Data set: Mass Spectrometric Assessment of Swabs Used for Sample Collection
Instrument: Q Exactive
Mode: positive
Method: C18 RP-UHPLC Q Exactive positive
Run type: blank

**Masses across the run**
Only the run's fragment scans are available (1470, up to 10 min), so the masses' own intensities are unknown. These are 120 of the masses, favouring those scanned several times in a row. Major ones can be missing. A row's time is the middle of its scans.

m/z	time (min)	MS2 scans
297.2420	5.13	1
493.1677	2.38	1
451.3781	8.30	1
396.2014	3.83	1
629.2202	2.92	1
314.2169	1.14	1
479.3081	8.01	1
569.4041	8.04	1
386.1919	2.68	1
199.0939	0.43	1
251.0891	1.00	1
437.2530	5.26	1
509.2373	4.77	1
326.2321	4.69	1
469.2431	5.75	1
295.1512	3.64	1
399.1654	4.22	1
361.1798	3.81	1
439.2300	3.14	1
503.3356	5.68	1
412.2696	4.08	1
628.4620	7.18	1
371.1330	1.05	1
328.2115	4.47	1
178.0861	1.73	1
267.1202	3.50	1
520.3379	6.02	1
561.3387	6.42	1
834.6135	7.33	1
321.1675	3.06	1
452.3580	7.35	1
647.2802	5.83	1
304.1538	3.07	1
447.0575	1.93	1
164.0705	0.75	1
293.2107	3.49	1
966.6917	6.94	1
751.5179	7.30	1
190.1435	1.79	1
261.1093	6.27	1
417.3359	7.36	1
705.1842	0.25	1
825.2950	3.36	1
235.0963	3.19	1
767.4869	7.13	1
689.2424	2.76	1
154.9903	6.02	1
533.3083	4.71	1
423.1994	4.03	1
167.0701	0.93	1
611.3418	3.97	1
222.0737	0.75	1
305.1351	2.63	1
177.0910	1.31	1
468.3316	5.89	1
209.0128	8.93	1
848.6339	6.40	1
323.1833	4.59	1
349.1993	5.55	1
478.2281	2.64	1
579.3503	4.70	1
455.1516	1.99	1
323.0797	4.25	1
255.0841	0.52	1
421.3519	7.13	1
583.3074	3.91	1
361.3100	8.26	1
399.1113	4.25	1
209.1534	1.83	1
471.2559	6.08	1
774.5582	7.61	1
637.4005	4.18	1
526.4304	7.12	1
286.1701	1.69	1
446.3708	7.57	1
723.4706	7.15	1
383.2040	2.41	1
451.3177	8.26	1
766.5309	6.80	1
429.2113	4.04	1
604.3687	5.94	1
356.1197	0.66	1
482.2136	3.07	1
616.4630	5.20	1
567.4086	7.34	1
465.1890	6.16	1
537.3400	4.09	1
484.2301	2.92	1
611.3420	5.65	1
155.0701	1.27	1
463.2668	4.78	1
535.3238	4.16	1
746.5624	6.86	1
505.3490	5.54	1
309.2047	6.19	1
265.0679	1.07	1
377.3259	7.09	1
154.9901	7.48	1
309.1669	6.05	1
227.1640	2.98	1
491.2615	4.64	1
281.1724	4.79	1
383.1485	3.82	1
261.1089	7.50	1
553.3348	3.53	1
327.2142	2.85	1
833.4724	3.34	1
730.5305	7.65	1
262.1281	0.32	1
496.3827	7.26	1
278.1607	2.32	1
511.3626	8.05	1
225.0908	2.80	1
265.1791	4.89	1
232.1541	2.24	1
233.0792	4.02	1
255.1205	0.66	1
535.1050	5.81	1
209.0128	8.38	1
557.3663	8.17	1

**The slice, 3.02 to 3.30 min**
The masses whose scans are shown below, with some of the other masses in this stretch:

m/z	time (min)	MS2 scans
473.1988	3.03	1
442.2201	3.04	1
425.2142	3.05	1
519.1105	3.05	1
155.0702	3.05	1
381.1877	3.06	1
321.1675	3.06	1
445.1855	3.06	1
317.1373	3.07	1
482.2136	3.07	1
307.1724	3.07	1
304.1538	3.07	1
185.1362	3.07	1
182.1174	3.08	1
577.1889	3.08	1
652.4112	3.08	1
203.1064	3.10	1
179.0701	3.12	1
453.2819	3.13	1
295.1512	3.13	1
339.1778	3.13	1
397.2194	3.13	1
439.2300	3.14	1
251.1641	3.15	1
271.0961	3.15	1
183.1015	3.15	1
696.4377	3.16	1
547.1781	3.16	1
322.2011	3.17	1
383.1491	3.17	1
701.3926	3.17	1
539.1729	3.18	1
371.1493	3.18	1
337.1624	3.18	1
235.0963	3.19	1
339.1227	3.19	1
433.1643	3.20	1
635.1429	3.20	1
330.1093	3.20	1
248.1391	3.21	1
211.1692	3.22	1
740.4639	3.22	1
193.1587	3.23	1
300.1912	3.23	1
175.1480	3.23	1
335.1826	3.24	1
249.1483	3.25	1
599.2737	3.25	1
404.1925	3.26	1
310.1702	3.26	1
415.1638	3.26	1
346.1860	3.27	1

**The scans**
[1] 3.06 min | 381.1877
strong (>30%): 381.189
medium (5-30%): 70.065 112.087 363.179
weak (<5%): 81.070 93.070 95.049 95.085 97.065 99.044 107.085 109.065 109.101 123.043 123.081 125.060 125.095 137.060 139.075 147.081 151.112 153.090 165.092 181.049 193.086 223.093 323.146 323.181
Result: Low-mass fragments fit 165.092 C10H13O2+, 151.112 C10H15O+, 125.060 C7H9O2+, 123.081 C8H11O+, 112.087 C5H10N3+, 109.101 C8H13+, 109.065 C7H9O+, 107.085 C8H11+, 99.044 C5H7O2+, 97.065 C6H9O+, 95.085 C7H11+, 95.049 C6H7O+, 93.070 C7H9+, 81.070 C6H9+, 70.065 C4H8N+. No confident formula. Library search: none.

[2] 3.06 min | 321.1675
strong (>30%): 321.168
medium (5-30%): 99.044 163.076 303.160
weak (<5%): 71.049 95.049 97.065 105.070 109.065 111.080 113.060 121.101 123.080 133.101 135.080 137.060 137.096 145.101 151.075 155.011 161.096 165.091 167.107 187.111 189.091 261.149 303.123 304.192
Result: Low-mass fragments fit 167.107 C10H15O2+, 165.091 C10H13O2+, 151.075 C9H11O2+, 145.101 C11H13+, 137.096 C9H13O+, 135.080 C9H11O+, 133.101 C10H13+, 123.080 C8H11O+, 121.101 C9H13+, 113.060 C6H9O2+, 111.080 C7H11O+, 109.065 C7H9O+, 105.070 C8H9+, 99.044 C5H7O2+, 97.065 C6H9O+, 95.049 C6H7O+, 71.049 C4H7O+. No confident formula. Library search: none.

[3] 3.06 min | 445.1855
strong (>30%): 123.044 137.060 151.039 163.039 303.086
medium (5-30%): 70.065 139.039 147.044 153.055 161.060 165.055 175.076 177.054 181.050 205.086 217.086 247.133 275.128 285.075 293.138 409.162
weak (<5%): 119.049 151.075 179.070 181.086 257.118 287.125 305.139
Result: Ion C24H29O8+, likely [M+H]+ of C24H28O8; structure open.
Annotated peaks:
  305.139 C17H21O5+
  303.086 C16H15O6+
  293.138 C16H21O5+
  285.075 C16H13O5+
  275.128 C16H19O4+
  247.133 C15H19O3+
  217.086 C13H13O3+
  205.086 C12H13O3+
  181.050 C9H9O4+
  177.054 C10H9O3+
  175.076 C11H11O2+
  165.055 C9H9O3+
  163.039 C9H7O3+
  161.060 C10H9O2+
  153.055 C8H9O3+
  151.039 C8H7O3+
  147.044 C9H7O2+
  139.039 C7H7O3+
  137.060 C8H9O2+
  123.044 C7H7O2+
  119.049 C8H7O+

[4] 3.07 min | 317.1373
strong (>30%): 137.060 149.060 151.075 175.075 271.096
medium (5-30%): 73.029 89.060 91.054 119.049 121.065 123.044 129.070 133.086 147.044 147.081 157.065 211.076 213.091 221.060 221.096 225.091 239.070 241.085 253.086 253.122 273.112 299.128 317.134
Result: Composition C18H21O5+; not identified further.
Annotated peaks:
  299.128 C18H19O4+ loss of H2O
  273.112 C16H17O4+ loss of C2H4O
  271.096 C16H15O4+ loss of C2H6O
  253.122 C17H17O2+ loss of CH2O2 + H2O
  253.086 C16H13O3+
  241.085 C15H13O3+ loss of C3H8O2
  239.070 C15H11O3+
  225.091 C15H13O2+ loss of C3H8O3
  221.096 C16H13O+
  221.060 C15H9O2+
  213.091 C14H13O2+
  211.076 C14H11O2+
  175.075 C11H11O2+
  157.065 C11H9O+
  151.075 C9H11O2+
  149.060 C9H9O2+
  147.081 C10H11O+
  147.044 C9H7O2+
  137.060 C8H9O2+
  129.070 C10H9+
  123.044 C7H7O2+
  121.065 C8H9O+
  119.049 C8H7O+
  91.054 C7H7+
  73.029 C3H5O2+

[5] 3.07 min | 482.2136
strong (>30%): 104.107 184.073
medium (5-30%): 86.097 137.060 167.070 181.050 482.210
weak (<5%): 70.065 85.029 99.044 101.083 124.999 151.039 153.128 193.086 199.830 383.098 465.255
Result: Best ion formula, uncertain: C20H37NO10P+.
Annotated peaks:
  482.210 C20H37NO10P+ precursor
  184.073 C5H15NO4P+
  181.050 C9H9O4+
  167.070 C9H11O3+
  137.060 C8H9O2+
  124.999 C2H6O4P+
  104.107 C5H14NO+
  86.097 C5H12N+

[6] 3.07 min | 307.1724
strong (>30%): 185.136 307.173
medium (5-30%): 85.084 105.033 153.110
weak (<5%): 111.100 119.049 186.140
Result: Tentative formulas, best first: C18H27O2S+ 0.68. Under C18H27O2S+: fragments: 185.136 C11H21S+, 105.033 C7H5O+. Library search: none.

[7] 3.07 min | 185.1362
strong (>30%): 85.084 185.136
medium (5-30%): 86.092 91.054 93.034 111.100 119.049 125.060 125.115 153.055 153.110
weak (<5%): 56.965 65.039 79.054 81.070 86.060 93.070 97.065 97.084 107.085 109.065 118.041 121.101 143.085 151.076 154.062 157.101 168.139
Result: Losses from the precursor: CH4O to 153.110, C2H4O2 to 125.115. No confident formula. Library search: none.

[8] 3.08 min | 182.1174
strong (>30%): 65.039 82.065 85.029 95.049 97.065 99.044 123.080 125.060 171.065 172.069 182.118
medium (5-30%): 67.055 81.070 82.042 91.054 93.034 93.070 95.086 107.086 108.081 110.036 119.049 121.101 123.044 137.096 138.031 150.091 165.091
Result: Composition C10H16NO2+; not identified further.
Annotated peaks:
  182.118 C10H16NO2+ precursor
  165.091 C10H13O2+ loss of NH3
  150.091 C9H12NO+ loss of CH4O
  137.096 C9H13O+ loss of CH3NO
  125.060 C7H9O2+ loss of C3H7N
  123.080 C8H11O+ loss of C2H5NO
  123.044 C7H7O2+ loss of C3H9N
  121.101 C9H13+ loss of CH3NO2
  119.049 C8H7O+
  110.036 C6H6O2+•
  108.081 C7H10N+ loss of C3H6O2
  107.086 C8H11+ loss of C2H5NO2
  99.044 C5H7O2+ loss of C5H9N
  97.065 C6H9O+ loss of C4H7NO
  95.086 C7H11+ loss of C3H5NO2
  95.049 C6H7O+ loss of C4H9NO
  93.070 C7H9+ loss of C3H7NO2
  93.034 C6H5O+ loss of C4H11NO
  91.054 C7H7+ loss of C3H9NO2
  85.029 C4H5O2+ loss of C6H11N
  82.065 C5H8N+
  81.070 C6H9+
  67.055 C5H7+
  65.039 C5H5+

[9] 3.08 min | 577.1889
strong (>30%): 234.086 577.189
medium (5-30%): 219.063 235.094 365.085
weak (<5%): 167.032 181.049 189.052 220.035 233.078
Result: Ion C26H34NaO13+, likely [M+Na]+ of C26H34O13; structure open.
Possible structures for C26H34O13 [M+Na]+ (probability):
  20% COc1cc(C(=O)OCC2OC(Oc3c(OC)cc(CCCO)cc3OC)C(O)C(O)C2O)cc(OC)c1O (in silico)
  80% not listed
Annotated peaks:
  577.189 C26H34NaO13+ precursor
  365.085 C15H18NaO9+
  235.094 C11H16NaO4+
  234.086 C11H15NaO4+•
  219.063 C10H12NaO4+
  189.052 C9H10NaO3+
  167.032 C6H8NaO4+

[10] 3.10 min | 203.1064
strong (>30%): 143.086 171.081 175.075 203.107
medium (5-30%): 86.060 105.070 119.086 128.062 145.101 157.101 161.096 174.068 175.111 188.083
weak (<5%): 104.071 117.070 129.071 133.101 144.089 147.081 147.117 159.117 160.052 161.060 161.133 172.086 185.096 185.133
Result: Composition C13H15O2+; not identified further.
Annotated peaks:
  203.107 C13H15O2+ precursor
  188.083 C12H12O2+•
  185.096 C13H13O+ loss of H2O
  175.111 C12H15O+ loss of CO
  175.075 C11H11O2+ loss of C2H4
  174.068 C11H10O2+•
  171.081 C12H11O+ loss of CH4O
  161.096 C11H13O+ loss of C2H2O
  161.060 C10H9O2+ loss of C3H6
  159.117 C12H15+ loss of CO2
  157.101 C12H13+ loss of CH2O2
  147.117 C11H15+ loss of C2O2
  147.081 C10H11O+ loss of C3H4O
  145.101 C11H13+ loss of C2H2O2
  143.086 C11H11+ loss of C2H4O2
  133.101 C10H13+ loss of C3H2O2
  129.071 C10H9+ loss of C3H6O2
  128.062 C10H8+•
  119.086 C9H11+ loss of C4H4O2
  117.070 C9H9+ loss of C4H6O2
  105.070 C8H9+ loss of C5H6O2

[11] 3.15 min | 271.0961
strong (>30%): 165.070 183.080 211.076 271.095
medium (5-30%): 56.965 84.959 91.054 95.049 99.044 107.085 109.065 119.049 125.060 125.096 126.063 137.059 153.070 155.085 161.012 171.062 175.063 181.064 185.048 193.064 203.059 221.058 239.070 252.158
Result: Ion C16H15O4+, likely [M+H]+ of C16H14O4; structure open.
Possible structures for C16H14O4 [M+H]+ (probability):
  12% COc1cc(C=Cc2ccc(O)c(C=O)c2)ccc1O
  5% COc1cc(C=Cc2ccc(O)cc2)cc(C=O)c1O (in silico)
  83% not listed
Annotated peaks:
  271.095 C16H15O4+ precursor
  239.070 C15H11O3+ loss of CH4O
  211.076 C14H11O2+ loss of C2H4O2
  183.080 C13H11O+ loss of C3H4O3
  181.064 C13H9O+ loss of C3H6O3
  165.070 C13H9+
  155.085 C12H11+
  153.070 C12H9+
  137.059 C8H9O2+
  125.060 C7H9O2+
  119.049 C8H7O+
  109.065 C7H9O+
  107.085 C8H11+
  99.044 C5H7O2+
  95.049 C6H7O+
  91.054 C7H7+

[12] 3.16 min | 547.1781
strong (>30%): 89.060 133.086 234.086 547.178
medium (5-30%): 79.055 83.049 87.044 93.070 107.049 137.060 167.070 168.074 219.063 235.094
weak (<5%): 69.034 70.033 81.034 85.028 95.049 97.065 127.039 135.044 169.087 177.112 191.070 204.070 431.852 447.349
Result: Ion C25H32NaO12+, likely [M+Na]+ of C25H32O12; structure open.
Possible structures for C25H32O12 [M+Na]+ (probability):
  21% COc1cc(C(=O)OCC2OC(Oc3c(OC)cc(CCCO)cc3OC)C(O)C(O)C2O)ccc1O (in silico)
  79% not listed
Annotated peaks:
  547.178 C25H32NaO12+ precursor
  235.094 C11H16NaO4+
  234.086 C11H15NaO4+•
  219.063 C10H12NaO4+
  191.070 C11H11O3+
  177.112 C8H17O4+
  169.087 C9H13O3+
  167.070 C9H11O3+
  137.060 C8H9O2+
  135.044 C8H7O2+
  133.086 C6H13O3+
  127.039 C6H7O3+
  107.049 C7H7O+
  97.065 C6H9O+
  95.049 C6H7O+
  93.070 C7H9+
  89.060 C4H9O2+
  87.044 C4H7O2+
  85.028 C4H5O2+
  83.049 C5H7O+
  81.034 C5H5O+
  79.055 C6H7+
  69.034 C4H5O+

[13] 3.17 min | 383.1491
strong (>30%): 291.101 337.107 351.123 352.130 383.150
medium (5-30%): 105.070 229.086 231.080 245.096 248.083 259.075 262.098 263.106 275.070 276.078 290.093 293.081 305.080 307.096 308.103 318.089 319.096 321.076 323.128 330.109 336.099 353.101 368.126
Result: Composition C22H23O6+; not identified further.
Annotated peaks:
  383.150 C22H23O6+ precursor
  368.126 C21H20O6+•
  352.130 C21H20O5+•
  351.123 C21H19O5+ loss of CH4O
  337.107 C20H17O5+ loss of C2H6O
  336.099 C20H16O5+•
  330.109 C18H18O6+•
  323.128 C20H19O4+ loss of C2H4O2
  321.076 C19H13O5+
  319.096 C20H15O4+
  318.089 C20H14O4+•
  308.103 C19H16O4+•
  307.096 C19H15O4+ loss of C3H8O2
  305.080 C19H13O4+
  293.081 C18H13O4+ loss of C4H10O2
  291.101 C19H15O3+ loss of C3H8O3
  290.093 C19H14O3+•
  276.078 C18H12O3+•
  263.106 C18H15O2+
  262.098 C18H14O2+•
  248.083 C17H12O2+•
  245.096 C18H13O+
  231.080 C17H11O+
  229.086 C14H13O3+
  105.070 C8H9+

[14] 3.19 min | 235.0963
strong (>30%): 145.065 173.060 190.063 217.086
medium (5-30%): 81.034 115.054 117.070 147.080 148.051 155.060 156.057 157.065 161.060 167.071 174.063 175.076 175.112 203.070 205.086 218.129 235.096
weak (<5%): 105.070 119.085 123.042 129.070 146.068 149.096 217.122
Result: Composition C13H15O4+; not identified further.
Annotated peaks:
  235.096 C13H15O4+ precursor
  217.086 C13H13O3+ loss of H2O
  205.086 C12H13O3+ loss of CH2O
  203.070 C12H11O3+ loss of CH4O
  190.063 C11H10O3+•
  175.076 C11H11O2+ loss of C2H4O2
  173.060 C11H9O2+ loss of C2H6O2
  167.071 C9H11O3+ loss of C4H4O
  161.060 C10H9O2+ loss of C3H6O2
  157.065 C11H9O+ loss of C2H6O3
  147.080 C10H11O+ loss of C3H4O3
  145.065 C10H9O+ loss of C3H6O3
  117.070 C9H9+
  115.054 C9H7+
  81.034 C5H5O+

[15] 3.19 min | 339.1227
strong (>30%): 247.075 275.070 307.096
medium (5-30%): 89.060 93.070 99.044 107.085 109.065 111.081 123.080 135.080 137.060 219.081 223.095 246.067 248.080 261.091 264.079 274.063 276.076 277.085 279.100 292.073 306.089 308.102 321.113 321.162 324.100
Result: Composition C20H19O5+; not identified further.
Annotated peaks:
  321.113 C20H17O4+ loss of H2O
  307.096 C19H15O4+ loss of CH4O
  292.073 C18H12O4+•
  277.085 C18H13O3+ loss of C2H6O2
  275.070 C18H11O3+
  274.063 C18H10O3+•
  261.091 C18H13O2+ loss of C2H6O3
  247.075 C17H11O2+ loss of C3H8O3
  246.067 C17H10O2+•
  219.081 C16H11O+
  137.060 C8H9O2+
  135.080 C9H11O+
  123.080 C8H11O+
  111.081 C7H11O+
  109.065 C7H9O+
  107.085 C8H11+
  99.044 C5H7O2+
  93.070 C7H9+

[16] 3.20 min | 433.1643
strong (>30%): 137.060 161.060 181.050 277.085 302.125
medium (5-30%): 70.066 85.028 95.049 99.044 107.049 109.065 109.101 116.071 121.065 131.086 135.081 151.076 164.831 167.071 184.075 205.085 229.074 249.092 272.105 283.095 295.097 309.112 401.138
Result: Best ion formula, uncertain: C26H25O6+. A better scan would help confirm this.
Annotated peaks:
  401.138 C25H21O5+ loss of CH4O
  309.112 C19H17O4+
  295.097 C18H15O4+
  277.085 C18H13O3+
  205.085 C12H13O3+
  181.050 C9H9O4+
  167.071 C9H11O3+
  161.060 C10H9O2+
  151.076 C9H11O2+
  137.060 C8H9O2+
  135.081 C9H11O+
  131.086 C10H11+
  121.065 C8H9O+
  109.101 C8H13+
  109.065 C7H9O+
  107.049 C7H7O+
  99.044 C5H7O2+
  95.049 C6H7O+
  85.028 C4H5O2+

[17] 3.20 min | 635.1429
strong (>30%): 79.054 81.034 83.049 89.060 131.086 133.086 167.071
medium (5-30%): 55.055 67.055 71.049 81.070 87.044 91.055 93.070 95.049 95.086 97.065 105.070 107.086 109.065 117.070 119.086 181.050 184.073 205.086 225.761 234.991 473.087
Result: Low-mass fragments fit 167.071 C9H11O3+, 133.086 C6H13O3+, 131.086 C10H11+, 119.086 C9H11+, 117.070 C9H9+, 109.065 C7H9O+, 107.086 C8H11+, 105.070 C8H9+, 97.065 C6H9O+, 95.086 C7H11+, 95.049 C6H7O+, 93.070 C7H9+, 91.055 C7H7+, 89.060 C4H9O2+, 87.044 C4H7O2+, 83.049 C5H7O+, 81.070 C6H9+, 81.034 C5H5O+, 79.054 C6H7+, 71.049 C4H7O+, 67.055 C5H7+, 55.055 C4H7+. Tentative formulas, best first: C25H31O19+ 0.35. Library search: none.

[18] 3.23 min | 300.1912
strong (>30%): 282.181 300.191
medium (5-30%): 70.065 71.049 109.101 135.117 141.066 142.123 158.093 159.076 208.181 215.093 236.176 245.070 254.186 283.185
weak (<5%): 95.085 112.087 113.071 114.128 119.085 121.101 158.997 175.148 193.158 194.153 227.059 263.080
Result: Ion C14H26N3O4+, likely [M+H]+ of C14H25N3O4; structure open.
Annotated peaks:
  300.191 C14H26N3O4+ precursor
  282.181 C14H24N3O3+ loss of H2O
  254.186 C13H24N3O2+ loss of CH2O2
  236.176 C13H22N3O+ loss of CH2O2 + H2O
  208.181 C12H22N3+ loss of C2H4O4
  194.153 C12H20NO+
  193.158 C13H21O+
  159.076 C6H11N2O3+
  158.093 C6H12N3O2+
  142.123 C8H16NO+
  141.066 C6H9N2O2+
  135.117 C10H15+
  114.128 C7H16N+
  112.087 C5H10N3+
  109.101 C8H13+
  71.049 C4H7O+
  70.065 C4H8N+

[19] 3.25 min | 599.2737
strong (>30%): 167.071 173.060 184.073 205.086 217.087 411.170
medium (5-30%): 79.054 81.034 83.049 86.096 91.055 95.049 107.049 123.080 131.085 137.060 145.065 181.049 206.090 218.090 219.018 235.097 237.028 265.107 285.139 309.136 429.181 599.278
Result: Low-mass fragments fit 167.071 C9H11O3+, 131.085 C10H11+, 123.080 C8H11O+, 107.049 C7H7O+, 95.049 C6H7O+, 91.055 C7H7+, 86.096 C5H12N+, 83.049 C5H7O+, 81.034 C5H5O+, 79.054 C6H7+. No confident formula. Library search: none.

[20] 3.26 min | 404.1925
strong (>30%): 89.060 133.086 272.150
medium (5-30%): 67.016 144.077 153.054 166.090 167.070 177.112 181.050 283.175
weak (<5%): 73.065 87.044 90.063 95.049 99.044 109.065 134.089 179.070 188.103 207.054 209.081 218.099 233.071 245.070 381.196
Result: Losses from the precursor: C5H8O4 to 272.150. Low-mass fragments fit 144.077 C5H10N3O2+, 133.086 C6H13O3+, 89.060 C4H9O2+. No confident formula. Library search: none.

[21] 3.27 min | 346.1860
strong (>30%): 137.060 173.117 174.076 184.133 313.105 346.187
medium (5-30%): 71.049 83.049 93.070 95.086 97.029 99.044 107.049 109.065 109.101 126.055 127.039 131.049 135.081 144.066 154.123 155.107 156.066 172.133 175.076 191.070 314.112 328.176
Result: Losses from the precursor: H2O to 328.176, C6H10O5 to 184.133. Low-mass fragments fit 174.076 C7H12NO4+, 173.117 C9H17O3+, 172.133 C9H18NO2+, 156.066 C7H10NO3+, 155.107 C9H15O2+, 154.123 C9H16NO+, 144.066 C6H10NO3+, 137.060 C8H9O2+, 135.081 C9H11O+, 127.039 C6H7O3+, 126.055 C6H8NO2+, 109.101 C8H13+, 109.065 C7H9O+, 107.049 C7H7O+, 99.044 C5H7O2+, 97.029 C5H5O2+, 95.086 C7H11+, 93.070 C7H9+, 83.049 C5H7O+, 71.049 C4H7O+. No confident formula. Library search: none.

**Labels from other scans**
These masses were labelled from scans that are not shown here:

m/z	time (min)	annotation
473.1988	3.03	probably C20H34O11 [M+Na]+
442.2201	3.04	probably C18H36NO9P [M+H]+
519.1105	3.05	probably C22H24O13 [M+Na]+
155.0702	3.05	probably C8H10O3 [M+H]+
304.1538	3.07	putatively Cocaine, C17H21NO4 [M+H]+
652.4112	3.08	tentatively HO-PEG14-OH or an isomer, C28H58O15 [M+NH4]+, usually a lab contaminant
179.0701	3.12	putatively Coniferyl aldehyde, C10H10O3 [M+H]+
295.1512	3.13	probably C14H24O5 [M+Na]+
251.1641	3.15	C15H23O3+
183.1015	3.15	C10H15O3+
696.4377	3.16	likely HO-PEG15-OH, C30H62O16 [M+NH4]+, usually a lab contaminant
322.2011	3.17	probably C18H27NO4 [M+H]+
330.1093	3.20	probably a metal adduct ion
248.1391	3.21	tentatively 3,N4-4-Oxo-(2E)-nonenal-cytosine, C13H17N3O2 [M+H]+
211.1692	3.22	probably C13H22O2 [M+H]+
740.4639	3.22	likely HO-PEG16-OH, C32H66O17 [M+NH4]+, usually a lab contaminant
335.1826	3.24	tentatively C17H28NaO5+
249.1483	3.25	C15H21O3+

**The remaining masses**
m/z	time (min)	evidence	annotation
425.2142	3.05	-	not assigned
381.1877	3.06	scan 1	not assigned
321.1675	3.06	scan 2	not assigned
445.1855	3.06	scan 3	probably C24H28O8 [M+H]+
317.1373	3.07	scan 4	C18H21O5+
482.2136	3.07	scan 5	tentatively C20H37NO10P+
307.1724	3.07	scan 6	not assigned
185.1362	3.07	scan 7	not assigned
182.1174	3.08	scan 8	C10H16NO2+
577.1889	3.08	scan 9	probably C26H34O13 [M+Na]+
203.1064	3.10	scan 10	C13H15O2+
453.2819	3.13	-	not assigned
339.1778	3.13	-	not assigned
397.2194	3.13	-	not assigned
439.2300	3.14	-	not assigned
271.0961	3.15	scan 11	probably C16H14O4 [M+H]+
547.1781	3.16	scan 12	probably C25H32O12 [M+Na]+
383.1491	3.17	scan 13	C22H23O6+
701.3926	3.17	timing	probably [M+Na]+ of the molecule that gives 696.4377 (likely HO-PEG15-OH), usually a lab contaminant
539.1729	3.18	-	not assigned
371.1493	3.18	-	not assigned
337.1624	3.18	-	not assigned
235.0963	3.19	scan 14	C13H15O4+
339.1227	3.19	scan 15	C20H19O5+
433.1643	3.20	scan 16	tentatively C26H25O6+
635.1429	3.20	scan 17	not assigned
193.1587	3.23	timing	probably [M+H-H2O]+ of the molecule that gives 211.1692 (C13H22O2)
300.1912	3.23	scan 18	probably C14H25N3O4 [M+H]+
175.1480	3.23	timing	probably [M+H-2H2O]+ of the molecule that gives 211.1692 (C13H22O2)
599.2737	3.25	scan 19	not assigned
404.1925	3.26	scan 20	not assigned
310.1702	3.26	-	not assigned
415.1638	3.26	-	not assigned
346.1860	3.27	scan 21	not assigned

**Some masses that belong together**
- At 3.16 min, 2 masses probably come from one molecule, likely HO-PEG15-OH (C30H62O16), usually a lab contaminant: 696.4377 [M+NH4]+ and 701.3926 [M+Na]+.
- At 3.22 min, 3 masses probably come from one molecule, C13H22O2: 211.1692 [M+H]+, 193.1587 [M+H-H2O]+ and 175.1480 [M+H-2H2O]+.